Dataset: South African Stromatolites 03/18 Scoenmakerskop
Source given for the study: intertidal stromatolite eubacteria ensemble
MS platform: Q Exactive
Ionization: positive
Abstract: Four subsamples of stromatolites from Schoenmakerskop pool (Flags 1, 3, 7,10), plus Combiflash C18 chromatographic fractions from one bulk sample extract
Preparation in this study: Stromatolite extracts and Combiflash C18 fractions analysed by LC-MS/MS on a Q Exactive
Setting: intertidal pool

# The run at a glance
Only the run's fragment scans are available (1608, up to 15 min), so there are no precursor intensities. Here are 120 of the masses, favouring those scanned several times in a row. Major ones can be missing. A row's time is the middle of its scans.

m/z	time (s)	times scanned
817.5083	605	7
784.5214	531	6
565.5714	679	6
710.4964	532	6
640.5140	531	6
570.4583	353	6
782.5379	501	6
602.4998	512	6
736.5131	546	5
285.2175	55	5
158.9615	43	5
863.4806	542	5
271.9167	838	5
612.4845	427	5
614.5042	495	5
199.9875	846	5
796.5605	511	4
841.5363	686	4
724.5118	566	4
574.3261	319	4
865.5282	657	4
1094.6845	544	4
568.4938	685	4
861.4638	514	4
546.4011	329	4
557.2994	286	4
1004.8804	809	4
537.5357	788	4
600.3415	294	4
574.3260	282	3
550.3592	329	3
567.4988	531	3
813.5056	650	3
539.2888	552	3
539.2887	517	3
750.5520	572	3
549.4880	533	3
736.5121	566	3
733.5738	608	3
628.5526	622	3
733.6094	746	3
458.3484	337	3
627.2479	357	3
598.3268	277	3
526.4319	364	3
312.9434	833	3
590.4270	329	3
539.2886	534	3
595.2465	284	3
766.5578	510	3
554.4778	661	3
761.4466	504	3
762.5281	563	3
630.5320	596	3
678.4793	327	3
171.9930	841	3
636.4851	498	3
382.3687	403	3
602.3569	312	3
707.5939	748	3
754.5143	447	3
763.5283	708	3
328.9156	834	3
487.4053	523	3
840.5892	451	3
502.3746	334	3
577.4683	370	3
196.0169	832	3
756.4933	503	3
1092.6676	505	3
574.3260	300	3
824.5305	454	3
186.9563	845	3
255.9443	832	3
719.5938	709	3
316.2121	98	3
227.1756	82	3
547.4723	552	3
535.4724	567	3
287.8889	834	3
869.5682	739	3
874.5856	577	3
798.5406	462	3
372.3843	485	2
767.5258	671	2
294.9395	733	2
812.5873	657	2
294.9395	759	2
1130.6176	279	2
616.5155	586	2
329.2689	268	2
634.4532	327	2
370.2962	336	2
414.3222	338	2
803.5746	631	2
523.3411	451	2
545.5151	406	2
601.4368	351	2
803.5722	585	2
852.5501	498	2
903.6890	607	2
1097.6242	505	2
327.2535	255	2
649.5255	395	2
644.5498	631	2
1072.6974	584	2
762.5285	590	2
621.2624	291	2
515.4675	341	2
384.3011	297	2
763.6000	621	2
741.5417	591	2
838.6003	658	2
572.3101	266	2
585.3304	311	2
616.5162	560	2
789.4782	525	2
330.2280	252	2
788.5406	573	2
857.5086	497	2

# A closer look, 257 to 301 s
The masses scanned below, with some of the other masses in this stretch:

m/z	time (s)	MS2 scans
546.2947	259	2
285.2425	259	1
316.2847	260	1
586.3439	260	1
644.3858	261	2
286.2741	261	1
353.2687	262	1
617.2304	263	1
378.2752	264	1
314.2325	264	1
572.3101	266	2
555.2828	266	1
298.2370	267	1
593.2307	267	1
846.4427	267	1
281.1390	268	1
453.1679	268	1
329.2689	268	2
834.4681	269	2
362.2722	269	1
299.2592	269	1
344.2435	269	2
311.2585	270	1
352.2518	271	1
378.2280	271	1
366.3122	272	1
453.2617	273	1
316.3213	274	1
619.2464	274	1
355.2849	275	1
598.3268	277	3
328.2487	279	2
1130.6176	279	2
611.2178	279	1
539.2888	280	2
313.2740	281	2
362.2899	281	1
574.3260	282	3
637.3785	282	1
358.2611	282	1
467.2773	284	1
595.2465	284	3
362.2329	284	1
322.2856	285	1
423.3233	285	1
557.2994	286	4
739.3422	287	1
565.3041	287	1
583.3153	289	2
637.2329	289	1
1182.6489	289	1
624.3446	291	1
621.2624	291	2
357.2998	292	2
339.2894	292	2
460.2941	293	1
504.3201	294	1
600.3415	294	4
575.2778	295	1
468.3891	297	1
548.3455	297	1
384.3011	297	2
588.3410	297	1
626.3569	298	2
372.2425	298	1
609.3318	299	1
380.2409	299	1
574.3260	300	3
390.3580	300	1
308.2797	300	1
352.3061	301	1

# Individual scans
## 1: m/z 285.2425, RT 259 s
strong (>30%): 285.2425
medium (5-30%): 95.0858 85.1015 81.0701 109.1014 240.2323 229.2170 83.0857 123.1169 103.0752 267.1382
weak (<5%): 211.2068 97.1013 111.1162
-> Composition C17H33O3+; not identified further. Estimated probability 1.00.
Fragment ions: 81.0701: C6H9+; 83.0857: C6H11+; 85.1015: C6H13+; 95.0858: C7H11+ loss of C10H22O3; 97.1013: C7H13+ loss of C10H20O3; 103.0752: C5H11O2+ loss of C12H22O; 109.1014: C8H13+ loss of C9H20O3; 111.1162: C8H15+ loss of C9H18O3; 123.1169: C9H15+ loss of C8H18O3; 211.2068: C14H27O+ loss of C3H6O2; 229.2170: C14H29O2+ loss of C3H4O; 285.2425: C17H33O3+ precursor

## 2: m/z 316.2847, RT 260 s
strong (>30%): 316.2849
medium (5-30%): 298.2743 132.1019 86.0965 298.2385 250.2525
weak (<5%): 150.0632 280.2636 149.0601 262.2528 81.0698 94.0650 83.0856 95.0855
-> Ion C18H38NO3+, likely [M+H]+ of C18H37NO3; structure open. Estimated probability 0.83.
Fragment ions: 81.0698: C6H9+; 83.0856: C6H11+; 86.0965: C5H12N+; 94.0650: C6H8N+; 95.0855: C7H11+; 132.1019: C6H14NO2+ loss of C12H24O; 250.2525: C17H32N+; 262.2528: C18H32N+ loss of 3 H2O; 280.2636: C18H34NO+ loss of 2 H2O; 298.2743: C18H36NO2+ loss of H2O; 316.2849: C18H38NO3+ precursor
Possible structures for C18H37NO3 [M+H]+ (probability): 16% Prosopine, CC(O)CCCCCCCCCCC1CCC(O)C(CO)N1; 84% something else

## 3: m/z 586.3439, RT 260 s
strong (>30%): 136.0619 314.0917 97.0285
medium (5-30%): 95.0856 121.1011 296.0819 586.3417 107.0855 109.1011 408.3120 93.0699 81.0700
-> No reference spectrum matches. No formula scored well. Fragments with one fitting formula: 136.0619 C5H6N5+, 121.1011 C9H13+, 109.1011 C8H13+, 107.0855 C8H11+, 97.0285 C5H5O2+, 95.0856 C7H11+, 93.0699 C7H9+, 81.0700 C6H9+. Possible markers: 136.0619 (protonated adenine).

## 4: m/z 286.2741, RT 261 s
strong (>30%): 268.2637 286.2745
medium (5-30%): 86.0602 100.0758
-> Ion C17H36NO2+, likely [M+H]+ of C17H35NO2; structure open. Estimated probability 0.89.
Fragment ions: 86.0602: C4H8NO+; 100.0758: C5H10NO+ loss of C12H26O; 268.2637: C17H34NO+ loss of H2O; 286.2745: C17H36NO2+ precursor

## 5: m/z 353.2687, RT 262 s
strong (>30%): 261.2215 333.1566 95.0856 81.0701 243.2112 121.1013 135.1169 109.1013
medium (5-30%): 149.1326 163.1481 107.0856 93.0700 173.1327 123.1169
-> Composition C21H37O4+; not identified further. Estimated probability 1.00.
Fragment ions: 81.0701: C6H9+; 93.0700: C7H9+; 95.0856: C7H11+; 107.0856: C8H11+; 109.1013: C8H13+; 121.1013: C9H13+; 123.1169: C9H15+; 135.1169: C10H15+; 149.1326: C11H17+; 163.1481: C12H19+ loss of C9H18O4; 173.1327: C13H17+; 243.2112: C18H27+; 261.2215: C18H29O+ loss of C3H8O3

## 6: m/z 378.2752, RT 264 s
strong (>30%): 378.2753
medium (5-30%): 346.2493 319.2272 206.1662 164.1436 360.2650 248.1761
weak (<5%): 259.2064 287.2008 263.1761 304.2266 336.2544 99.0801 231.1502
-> Ion C21H36N3O3+, likely [M+H]+ of C21H35N3O3; structure open. Estimated probability 0.98.
Fragment ions: 99.0801: C6H11O+; 164.1436: C11H18N+; 206.1662: C12H20N3+ loss of C9H16O3; 231.1502: C14H19N2O+ loss of C7H17NO2; 248.1761: C14H22N3O+ loss of C7H14O2; 259.2064: C18H27O+ loss of C3H9N3O2; 263.1761: C15H23N2O2+ loss of C6H13NO; 287.2008: C19H27O2+ loss of C2H9N3O; 304.2266: C19H30NO2+ loss of C2H6N2O; 319.2272: C20H31O3+ loss of CH5N3; 336.2544: C20H34NO3+ loss of CH2N2; 346.2493: C20H32N3O2+ loss of CH4O; 360.2650: C21H34N3O2+ loss of H2O; 378.2753: C21H36N3O3+ precursor

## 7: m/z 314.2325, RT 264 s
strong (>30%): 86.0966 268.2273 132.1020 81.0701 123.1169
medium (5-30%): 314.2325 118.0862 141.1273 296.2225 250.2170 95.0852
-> Level 3: related to the [M+H]+ ion of 3-hydroxydecanoyl leucine, CCCCCCCC(O)CC(=O)NC(CC(C)C)C(=O)O, with +C (+12.0000 Da). Formula C17H31NO4, [M+H]+. Treat the relationship as a lead only.
Fragment ions: 81.0701: C6H9+; 86.0966: C5H12N+; 95.0852: C7H11+; 123.1169: C9H15+ loss of C8H17NO4; 132.1020: C6H14NO2+ loss of C11H18O2; 250.2170: C16H28NO+ loss of CH2O2 + H2O; 268.2273: C16H30NO2+ loss of CH2O2; 296.2225: C17H30NO3+ loss of H2O; 314.2325: C17H32NO4+ precursor

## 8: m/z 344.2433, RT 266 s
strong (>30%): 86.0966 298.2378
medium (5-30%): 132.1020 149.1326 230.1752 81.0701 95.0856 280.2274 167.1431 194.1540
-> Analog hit: FA 12:2 amide of leucine | [M+H]+ | delta +34.0055 | +H2O2. Formula C18H33NO5, [M+H]+. The link is tentative.
Fragment ions: 81.0701: C6H9+; 86.0966: C5H12N+; 95.0856: C7H11+; 132.1020: C6H14NO2+; 230.1752: C12H24NO3+ loss of C6H10O2; 298.2378: C17H32NO3+ loss of CH2O2

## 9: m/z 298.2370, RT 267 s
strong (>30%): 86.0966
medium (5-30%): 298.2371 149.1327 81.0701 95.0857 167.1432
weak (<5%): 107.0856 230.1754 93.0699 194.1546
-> Composition C17H32NO3+; not identified further. Estimated probability 1.00.
Fragment ions: 81.0701: C6H9+; 86.0966: C5H12N+; 93.0699: C7H9+; 95.0857: C7H11+; 107.0856: C8H11+ loss of C9H21NO3; 149.1327: C11H17+ loss of C6H15NO3; 167.1432: C11H19O+ loss of C6H13NO2; 194.1546: C12H20NO+ loss of C5H12O2; 230.1754: C12H24NO3+ loss of C5H8; 298.2371: C17H32NO3+ precursor

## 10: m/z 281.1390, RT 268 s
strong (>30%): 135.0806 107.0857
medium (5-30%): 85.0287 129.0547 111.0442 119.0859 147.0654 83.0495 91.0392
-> Composition C15H21O5+; not identified further. Estimated probability 0.99.
Fragment ions: 83.0495: C5H7O+ loss of C10H14O4; 85.0287: C4H5O2+ loss of C11H16O3; 91.0392: C3H7O3+ loss of C12H14O2; 107.0857: C8H11+ loss of C7H10O5; 111.0442: C6H7O2+ loss of C9H14O3; 119.0859: C9H11+ loss of C6H10O5; 129.0547: C6H9O3+ loss of C9H12O2; 135.0806: C9H11O+ loss of C6H10O4; 147.0654: C6H11O4+ loss of C9H10O
Possible structures for C15H22O6 [M+H-H2O]+ (probability): 9% Cc1ccc(C2OC(CO)C(O)C(C(O)CO)O2)cc1C; 5% Cc1ccc(C2OCC(O)C(C(O)C(O)CO)O2)c(C)c1; 86% something else

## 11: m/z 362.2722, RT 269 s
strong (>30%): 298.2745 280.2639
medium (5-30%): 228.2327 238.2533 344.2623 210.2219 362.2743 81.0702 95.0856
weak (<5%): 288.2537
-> Ion C19H40NO3S+, likely [M+H]+ of C19H39NO3S; structure open. Estimated probability 0.98.
Fragment ions: 81.0702: C6H9+; 95.0856: C7H11+; 210.2219: C14H28N+ loss of C5H12O3S; 228.2327: C14H30NO+ loss of C5H10O2S; 238.2533: C16H32N+ loss of C3H8O3S; 280.2639: C18H34NO+; 288.2537: C16H34NO3+ loss of C3H6S; 298.2745: C18H36NO2+ loss of CH4OS; 344.2623: C19H38NO2S+ loss of H2O; 362.2743: C19H40NO3S+ precursor

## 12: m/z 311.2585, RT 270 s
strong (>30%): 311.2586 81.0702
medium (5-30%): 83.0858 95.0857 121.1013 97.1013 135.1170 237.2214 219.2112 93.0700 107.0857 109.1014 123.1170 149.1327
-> Composition C19H35O3+; not identified further. Estimated probability 1.00. Class: Glycerolipids. May be an in-source fragment.
Fragment ions: 81.0702: C6H9+; 83.0858: C6H11+; 93.0700: C7H9+; 95.0857: C7H11+; 97.1013: C7H13+; 107.0857: C8H11+; 109.1014: C8H13+; 121.1013: C9H13+ loss of C10H22O3; 123.1170: C9H15+ loss of C10H20O3; 135.1170: C10H15+ loss of C9H20O3; 149.1327: C11H17+ loss of C8H18O3; 219.2112: C16H27+ loss of C3H8O3; 237.2214: C16H29O+ loss of C3H6O2; 311.2586: C19H35O3+ precursor

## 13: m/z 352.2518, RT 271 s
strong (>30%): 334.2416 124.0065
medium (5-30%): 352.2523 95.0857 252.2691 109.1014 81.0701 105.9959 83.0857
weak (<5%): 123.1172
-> Ion C17H38NO4S+, likely [M+H]+ of C17H37NO4S; structure open. Estimated probability 0.99. Class: Organic sulfonic acids and derivatives.
Fragment ions: 81.0701: C6H9+; 83.0857: C6H11+; 95.0857: C7H11+; 105.9959: C2H4NO2S+; 109.1014: C8H13+; 123.1172: C9H15+; 124.0065: C2H6NO3S+; 252.2691: C17H34N+; 334.2416: C17H36NO3S+ loss of H2O; 352.2523: C17H38NO4S+ precursor

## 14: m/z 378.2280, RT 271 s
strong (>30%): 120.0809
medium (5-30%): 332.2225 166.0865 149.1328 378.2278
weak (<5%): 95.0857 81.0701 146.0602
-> Ion C21H32NO5+, likely [M+H]+ of C21H31NO5; structure open. Estimated probability 0.97. Class: Carboxylic acids and derivatives.
Fragment ions: 81.0701: C6H9+; 95.0857: C7H11+; 120.0809: C8H10N+; 146.0602: C9H8NO+; 149.1328: C11H17+; 166.0865: C9H12NO2+; 332.2225: C20H30NO3+ loss of CH2O2; 378.2278: C21H32NO5+ precursor

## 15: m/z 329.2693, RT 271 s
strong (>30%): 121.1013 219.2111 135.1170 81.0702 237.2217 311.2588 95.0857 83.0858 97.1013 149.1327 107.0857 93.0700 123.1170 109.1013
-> Lipid MG 16:1 (C19H36O4, [M+H]+), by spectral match.
Fragment ions: 81.0702: C6H9+; 83.0858: C6H11+; 93.0700: C7H9+; 95.0857: C7H11+; 97.1013: C7H13+; 107.0857: C8H11+; 109.1013: C8H13+; 121.1013: C9H13+; 123.1170: C9H15+; 135.1170: C10H15+; 149.1327: C11H17+; 219.2111: C16H27+; 237.2217: C16H29O+ loss of C3H8O3; 311.2588: C19H35O3+ loss of H2O

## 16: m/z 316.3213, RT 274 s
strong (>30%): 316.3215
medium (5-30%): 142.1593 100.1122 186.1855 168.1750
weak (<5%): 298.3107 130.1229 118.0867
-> Ion C19H42NO2+, likely [M+H]+ of C19H41NO2; structure open. Estimated probability 0.99.
Fragment ions: 100.1122: C6H14N+; 118.0867: C5H12NO2+ loss of C14H30; 130.1229: C7H16NO+ loss of C12H26O; 142.1593: C9H20N+ loss of C10H22O2; 168.1750: C11H22N+; 186.1855: C11H24NO+ loss of C8H18O; 298.3107: C19H40NO+ loss of H2O; 316.3215: C19H42NO2+ precursor
Possible structures for C19H41NO2 [M+H]+ (probability): 41% 1-(dibutylamino)-3-octoxypropan-2-ol, CCCCCCCCOCC(O)CN(CCCC)CCCC; 59% something else

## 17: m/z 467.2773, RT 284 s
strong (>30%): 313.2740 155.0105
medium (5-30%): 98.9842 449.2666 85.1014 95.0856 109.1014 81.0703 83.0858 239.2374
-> Best ion formula, uncertain: C22H44O8P+. Estimated probability 0.68.
Fragment ions: 81.0703: C6H9+; 83.0858: C6H11+; 85.1014: C6H13+; 95.0856: C7H11+; 98.9842: H4O4P+; 109.1014: C8H13+; 155.0105: C3H8O5P+; 239.2374: C16H31O+; 313.2740: C19H37O3+ loss of C3H7O5P; 449.2666: C22H42O7P+ loss of H2O

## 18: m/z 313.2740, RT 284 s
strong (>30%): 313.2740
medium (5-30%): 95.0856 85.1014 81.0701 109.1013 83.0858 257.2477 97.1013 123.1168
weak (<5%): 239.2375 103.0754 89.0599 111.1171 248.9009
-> Composition C19H37O3+; not identified further. Estimated probability 1.00. Class: Glycerolipids.
Fragment ions: 81.0701: C6H9+; 83.0858: C6H11+; 85.1014: C6H13+; 95.0856: C7H11+; 97.1013: C7H13+; 103.0754: C5H11O2+; 109.1013: C8H13+; 111.1171: C8H15+; 123.1168: C9H15+ loss of C10H22O3; 239.2375: C16H31O+ loss of C3H6O2; 257.2477: C16H33O2+ loss of C3H4O; 313.2740: C19H37O3+ precursor

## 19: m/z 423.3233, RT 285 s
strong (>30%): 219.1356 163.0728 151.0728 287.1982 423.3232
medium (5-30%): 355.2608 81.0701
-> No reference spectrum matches. No formula scored well. Mass differences fit C5H8 to 355.2608. Fragments with one fitting formula: 81.0701 C6H9+.

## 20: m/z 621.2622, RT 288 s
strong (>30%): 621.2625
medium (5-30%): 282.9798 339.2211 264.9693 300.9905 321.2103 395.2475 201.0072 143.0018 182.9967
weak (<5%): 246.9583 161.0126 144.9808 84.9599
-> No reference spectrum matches. No formula scored well.

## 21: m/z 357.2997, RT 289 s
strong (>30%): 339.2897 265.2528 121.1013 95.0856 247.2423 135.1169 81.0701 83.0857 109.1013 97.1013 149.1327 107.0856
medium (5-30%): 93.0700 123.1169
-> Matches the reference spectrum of MG 18:1: C21H40O4, ion [M+H]+. Compound class: monoacylglycerol.
Fragment ions: 81.0701: C6H9+; 83.0857: C6H11+; 93.0700: C7H9+; 95.0856: C7H11+; 97.1013: C7H13+; 107.0856: C8H11+; 109.1013: C8H13+; 121.1013: C9H13+; 123.1169: C9H15+; 135.1169: C10H15+; 149.1327: C11H17+; 247.2423: C18H31+; 265.2528: C18H33O+ loss of C3H8O3; 339.2897: C21H39O3+ loss of H2O

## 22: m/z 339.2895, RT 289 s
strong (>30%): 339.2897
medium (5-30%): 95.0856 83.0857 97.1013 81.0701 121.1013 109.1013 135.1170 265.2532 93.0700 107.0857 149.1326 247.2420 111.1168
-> Comes out with scan 21, and together they fit one molecule, C21H40O4, as [M+H]+ there and [M+H-H2O]+ here. So this ion is probably C21H39O3+.
Fragment ions: 81.0701: C6H9+; 83.0857: C6H11+; 93.0700: C7H9+; 95.0856: C7H11+; 97.1013: C7H13+; 107.0857: C8H11+; 109.1013: C8H13+; 111.1168: C8H15+; 121.1013: C9H13+; 135.1170: C10H15+; 149.1326: C11H17+ loss of C10H22O3; 247.2420: C18H31+ loss of C3H8O3; 265.2532: C18H33O+ loss of C3H6O2; 339.2897: C21H39O3+ precursor

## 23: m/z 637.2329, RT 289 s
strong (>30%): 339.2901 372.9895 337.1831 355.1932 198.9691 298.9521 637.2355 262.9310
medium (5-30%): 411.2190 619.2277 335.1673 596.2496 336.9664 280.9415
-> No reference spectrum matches. Candidate ion formulas, none certain: C28H45O12S2+, score 0.14.

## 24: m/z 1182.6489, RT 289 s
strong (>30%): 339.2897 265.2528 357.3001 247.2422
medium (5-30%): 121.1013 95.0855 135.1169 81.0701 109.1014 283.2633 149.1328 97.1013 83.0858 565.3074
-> A weak lead: SQMG 18:1, C27H50O11S, [2M+NH4]+. Another ion of the same compound would help confirm this. Estimated probability 0.53.
Fragment ions: 81.0701: C6H9+; 83.0858: C6H11+; 95.0855: C7H11+; 97.1013: C7H13+; 109.1014: C8H13+; 121.1013: C9H13+; 135.1169: C10H15+; 149.1328: C11H17+; 247.2422: C18H31+; 265.2528: C18H33O+; 283.2633: C18H35O2+; 339.2897: C21H39O3+; 357.3001: C21H41O4+

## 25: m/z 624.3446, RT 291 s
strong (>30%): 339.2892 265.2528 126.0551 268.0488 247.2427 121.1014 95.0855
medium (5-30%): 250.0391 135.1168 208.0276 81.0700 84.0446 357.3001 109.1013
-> Best ion formula, uncertain: C29H54NO11S+. Another ion of the same compound would help confirm this. Estimated probability 0.53.
Fragment ions: 81.0700: C6H9+; 84.0446: C4H6NO+; 95.0855: C7H11+; 109.1013: C8H13+; 121.1014: C9H13+; 126.0551: C6H8NO2+; 135.1168: C10H15+; 208.0276: C6H10NO5S+; 247.2427: C18H31+; 250.0391: C8H12NO6S+; 265.2528: C18H33O+; 268.0488: C8H14NO7S+; 339.2892: C21H39O3+; 357.3001: C21H41O4+

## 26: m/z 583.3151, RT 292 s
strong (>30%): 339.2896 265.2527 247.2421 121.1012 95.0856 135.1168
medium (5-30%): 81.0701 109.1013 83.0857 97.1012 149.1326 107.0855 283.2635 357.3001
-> Elutes with scan 24, and the two masses fit one molecule, C27H50O11S, as [2M+NH4]+ there and [M+H]+ here. A weak lead: SQMG 18:1, C27H50O11S, [M+H]+. Estimated probability 0.56.
Fragment ions: 81.0701: C6H9+; 83.0857: C6H11+; 95.0856: C7H11+; 97.1012: C7H13+; 107.0855: C8H11+; 109.1013: C8H13+; 121.1012: C9H13+; 135.1168: C10H15+; 149.1326: C11H17+; 247.2421: C18H31+; 265.2527: C18H33O+; 283.2635: C18H35O2+; 339.2896: C21H39O3+; 357.3001: C21H41O4+

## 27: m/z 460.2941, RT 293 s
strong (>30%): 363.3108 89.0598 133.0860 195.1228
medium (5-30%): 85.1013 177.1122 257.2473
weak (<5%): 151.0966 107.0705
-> Likely CCCCCCCCCCCCOCCOCCOCCOCCOS(=O)(=O)O or a close isomer (C20H42O8S, [M+NH4]+). Estimated probability 0.75. Class: Organic sulfuric acids and derivatives.
Fragment ions: 85.1013: C6H13+; 89.0598: C4H9O2+; 107.0705: C4H11O3+; 133.0860: C6H13O3+; 151.0966: C6H15O4+; 177.1122: C8H17O4+; 195.1228: C8H19O5+; 257.2473: C16H33O2+; 363.3108: C20H43O5+ loss of H3NO3S

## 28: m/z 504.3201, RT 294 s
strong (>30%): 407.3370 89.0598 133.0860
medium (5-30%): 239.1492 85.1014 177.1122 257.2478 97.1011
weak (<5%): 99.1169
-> Likely C12-alkyl-5-ethoxy-sulfate, CCCCCCCCCCCCOCCOCCOCCOCCOCCOS(=O)(=O)O or a close isomer (C22H46O9S, [M+NH4]+). Estimated probability 0.74.
Fragment ions: 85.1014: C6H13+; 89.0598: C4H9O2+; 97.1011: C7H13+; 99.1169: C7H15+; 133.0860: C6H13O3+; 177.1122: C8H17O4+; 239.1492: C10H23O6+; 257.2478: C16H33O2+; 407.3370: C22H47O6+ loss of H3NO3S

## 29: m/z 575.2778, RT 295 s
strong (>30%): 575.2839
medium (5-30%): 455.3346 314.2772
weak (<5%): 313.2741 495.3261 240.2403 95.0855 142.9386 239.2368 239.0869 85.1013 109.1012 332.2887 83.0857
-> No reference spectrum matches. No formula scored well. Fragments with one fitting formula: 109.1012 C8H13+, 95.0855 C7H11+, 85.1013 C6H13+, 83.0857 C6H11+.

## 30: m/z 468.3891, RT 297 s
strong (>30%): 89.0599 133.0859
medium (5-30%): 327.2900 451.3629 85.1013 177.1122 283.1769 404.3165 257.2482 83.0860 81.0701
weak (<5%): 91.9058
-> Ion C24H54NO7+, likely [M+NH4]+ of C24H50O7; structure open. Estimated probability 0.80. Class: Organooxygen compounds.
Fragment ions: 81.0701: C6H9+; 83.0860: C6H11+; 85.1013: C6H13+; 257.2482: C16H33O2+; 451.3629: C24H51O7+ loss of NH3
Possible structures for C24H50O7 [M+NH4]+ (probability): 38% Hexaethylene glycol monododecyl ether, CCCCCCCCCCCCOCCOCCOCCOCCOCCOCCO; 5% CCCCCCCCCCC(C)OCCOCCOCCOCCOCCOCCO (in silico); 57% something else

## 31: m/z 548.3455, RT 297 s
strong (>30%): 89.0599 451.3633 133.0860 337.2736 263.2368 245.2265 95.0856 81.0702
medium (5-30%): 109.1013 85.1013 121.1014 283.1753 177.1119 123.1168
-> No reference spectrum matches. No formula scored well. Fragments with one fitting formula: 133.0860 C6H13O3+, 123.1168 C9H15+, 121.1014 C9H13+, 109.1013 C8H13+, 95.0856 C7H11+, 89.0599 C4H9O2+, 85.1013 C6H13+, 81.0702 C6H9+. Possible markers: 133.0860 (polyethylene glycol unit), 89.0599 (polyethylene glycol unit).

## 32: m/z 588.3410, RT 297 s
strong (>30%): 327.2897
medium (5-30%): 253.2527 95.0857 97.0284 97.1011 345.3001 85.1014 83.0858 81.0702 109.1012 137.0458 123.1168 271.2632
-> A weak lead: SQMG 17:0, C26H50O11S, [M+NH4]+. Estimated probability 0.82.
Fragment ions: 81.0702: C6H9+; 83.0858: C6H11+; 85.1014: C6H13+; 95.0857: C7H11+; 97.0284: C5H5O2+; 97.1011: C7H13+; 109.1012: C8H13+; 123.1168: C9H15+; 253.2527: C17H33O+; 271.2632: C17H35O2+; 327.2897: C20H39O3+; 345.3001: C20H41O4+

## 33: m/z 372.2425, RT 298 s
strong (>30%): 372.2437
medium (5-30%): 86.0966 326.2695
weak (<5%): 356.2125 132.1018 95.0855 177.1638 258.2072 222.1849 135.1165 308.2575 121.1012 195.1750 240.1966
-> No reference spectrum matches. No formula scored well. Fragments with one fitting formula: 135.1165 C10H15+, 121.1012 C9H13+, 95.0855 C7H11+, 86.0966 C5H12N+. Possible markers: 86.0966 (leucine or isoleucine immonium).

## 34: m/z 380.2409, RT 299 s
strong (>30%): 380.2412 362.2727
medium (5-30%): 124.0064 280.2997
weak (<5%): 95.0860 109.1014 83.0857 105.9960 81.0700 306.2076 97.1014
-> Composition C19H35NNaO5+; not identified further. Another ion of the same compound would help confirm this.

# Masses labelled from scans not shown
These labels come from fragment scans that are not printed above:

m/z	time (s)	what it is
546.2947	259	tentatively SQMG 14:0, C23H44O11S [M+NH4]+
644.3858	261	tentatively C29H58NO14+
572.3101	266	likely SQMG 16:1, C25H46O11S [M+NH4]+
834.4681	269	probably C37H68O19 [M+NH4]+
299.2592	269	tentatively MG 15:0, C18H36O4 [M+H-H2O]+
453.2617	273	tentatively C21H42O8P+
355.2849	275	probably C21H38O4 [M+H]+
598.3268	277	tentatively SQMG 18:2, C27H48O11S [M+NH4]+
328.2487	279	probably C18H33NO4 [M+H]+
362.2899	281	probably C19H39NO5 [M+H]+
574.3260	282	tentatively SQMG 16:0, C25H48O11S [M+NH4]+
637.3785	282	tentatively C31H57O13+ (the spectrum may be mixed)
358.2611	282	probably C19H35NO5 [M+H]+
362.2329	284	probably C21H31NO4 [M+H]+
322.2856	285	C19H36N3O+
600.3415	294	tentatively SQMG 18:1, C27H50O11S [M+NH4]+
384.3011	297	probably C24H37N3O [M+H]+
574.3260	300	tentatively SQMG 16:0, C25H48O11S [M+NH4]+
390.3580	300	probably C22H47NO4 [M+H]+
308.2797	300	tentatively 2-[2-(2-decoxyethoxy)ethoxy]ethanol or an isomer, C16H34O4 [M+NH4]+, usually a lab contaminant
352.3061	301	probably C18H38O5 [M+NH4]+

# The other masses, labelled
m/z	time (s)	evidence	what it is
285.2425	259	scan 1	C17H33O3+
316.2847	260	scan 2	probably C18H37NO3 [M+H]+
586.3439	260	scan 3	unknown
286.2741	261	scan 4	probably C17H35NO2 [M+H]+
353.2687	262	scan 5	C21H37O4+
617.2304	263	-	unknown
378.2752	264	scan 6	probably C21H35N3O3 [M+H]+
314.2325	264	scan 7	probably C17H31NO4 [M+H]+
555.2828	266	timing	probably [M+H]+ of the molecule that gives 572.3101 (likely SQMG 16:1)
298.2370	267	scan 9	C17H32NO3+
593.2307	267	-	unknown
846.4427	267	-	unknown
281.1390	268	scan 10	C15H21O5+
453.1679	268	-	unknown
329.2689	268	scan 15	putatively MG 16:1, C19H36O4 [M+H]+
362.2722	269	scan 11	probably C19H39NO3S [M+H]+
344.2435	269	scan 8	probably C18H33NO5 [M+H]+
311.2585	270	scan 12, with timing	probably [M+H-H2O]+ of the molecule that gives 329.2689 (putatively MG 16:1)
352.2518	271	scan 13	probably C17H37NO4S [M+H]+
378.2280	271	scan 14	probably C21H31NO5 [M+H]+
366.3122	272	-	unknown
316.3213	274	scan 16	probably C19H41NO2 [M+H]+
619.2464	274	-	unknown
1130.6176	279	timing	probably [2M+NH4]+ of the molecule that gives 574.3260 (tentatively SQMG 16:0)
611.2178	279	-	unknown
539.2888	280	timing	probably [M+H-H2O]+ of the molecule that gives 574.3260 (tentatively SQMG 16:0)
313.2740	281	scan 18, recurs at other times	C19H37O3+ (perhaps background, or a peak's tail)
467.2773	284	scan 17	tentatively C22H44O8P+
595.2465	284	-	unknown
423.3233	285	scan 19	unknown
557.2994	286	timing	probably [M+H]+ of the molecule that gives 574.3260 (tentatively SQMG 16:0)
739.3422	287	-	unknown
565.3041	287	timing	probably [M+H-H2O]+ of the molecule that gives 583.3153 (tentatively SQMG 18:1)
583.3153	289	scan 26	tentatively SQMG 18:1, C27H50O11S [M+H]+
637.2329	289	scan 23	unknown
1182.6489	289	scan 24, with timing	probably [2M+NH4]+ of the molecule that gives 583.3153 (tentatively SQMG 18:1)
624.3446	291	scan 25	tentatively C29H54NO11S+
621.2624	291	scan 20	unknown
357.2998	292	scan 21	putatively MG 18:1, C21H40O4 [M+H]+
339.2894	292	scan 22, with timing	probably [M+H-H2O]+ of the molecule that gives 357.2998 (putatively MG 18:1)
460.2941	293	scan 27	likely CCCCCCCCCCCCOCCOCCOCCOCCOS(=O)(=O)O or an isomer, C20H42O8S [M+NH4]+, usually a lab contaminant
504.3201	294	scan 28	likely C12-alkyl-5-ethoxy-sulfate or an isomer, C22H46O9S [M+NH4]+, usually a lab contaminant
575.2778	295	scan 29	unknown
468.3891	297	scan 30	probably C24H50O7 [M+NH4]+, in a PEG-type series, so probably a contaminant
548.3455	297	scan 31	unknown
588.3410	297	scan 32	tentatively SQMG 17:0, C26H50O11S [M+NH4]+
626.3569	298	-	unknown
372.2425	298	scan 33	unknown
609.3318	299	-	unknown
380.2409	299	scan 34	probably C19H35NNaO5+

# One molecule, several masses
- At 266 s, 2 masses probably come from one molecule, likely SQMG 16:1 (C25H46O11S): 572.3101 [M+NH4]+ and 555.2828 [M+H]+.
- At 268 s, 2 masses probably come from one molecule, putatively MG 16:1 (C19H36O4): 329.2689 [M+H]+ and 311.2585 [M+H-H2O]+.
- At 282 s, 4 masses probably come from one molecule, tentatively SQMG 16:0 (C25H48O11S): 574.3260 [M+NH4]+, 557.2994 [M+H]+, 539.2888 [M+H-H2O]+ and 1130.6176 [2M+NH4]+.
- At 289 s, 3 masses probably come from one molecule, tentatively SQMG 18:1 (C27H50O11S): 583.3153 [M+H]+, 565.3041 [M+H-H2O]+ and 1182.6489 [2M+NH4]+.
- At 292 s, 2 masses probably come from one molecule, putatively MG 18:1 (C21H40O4): 357.2998 [M+H]+ and 339.2894 [M+H-H2O]+.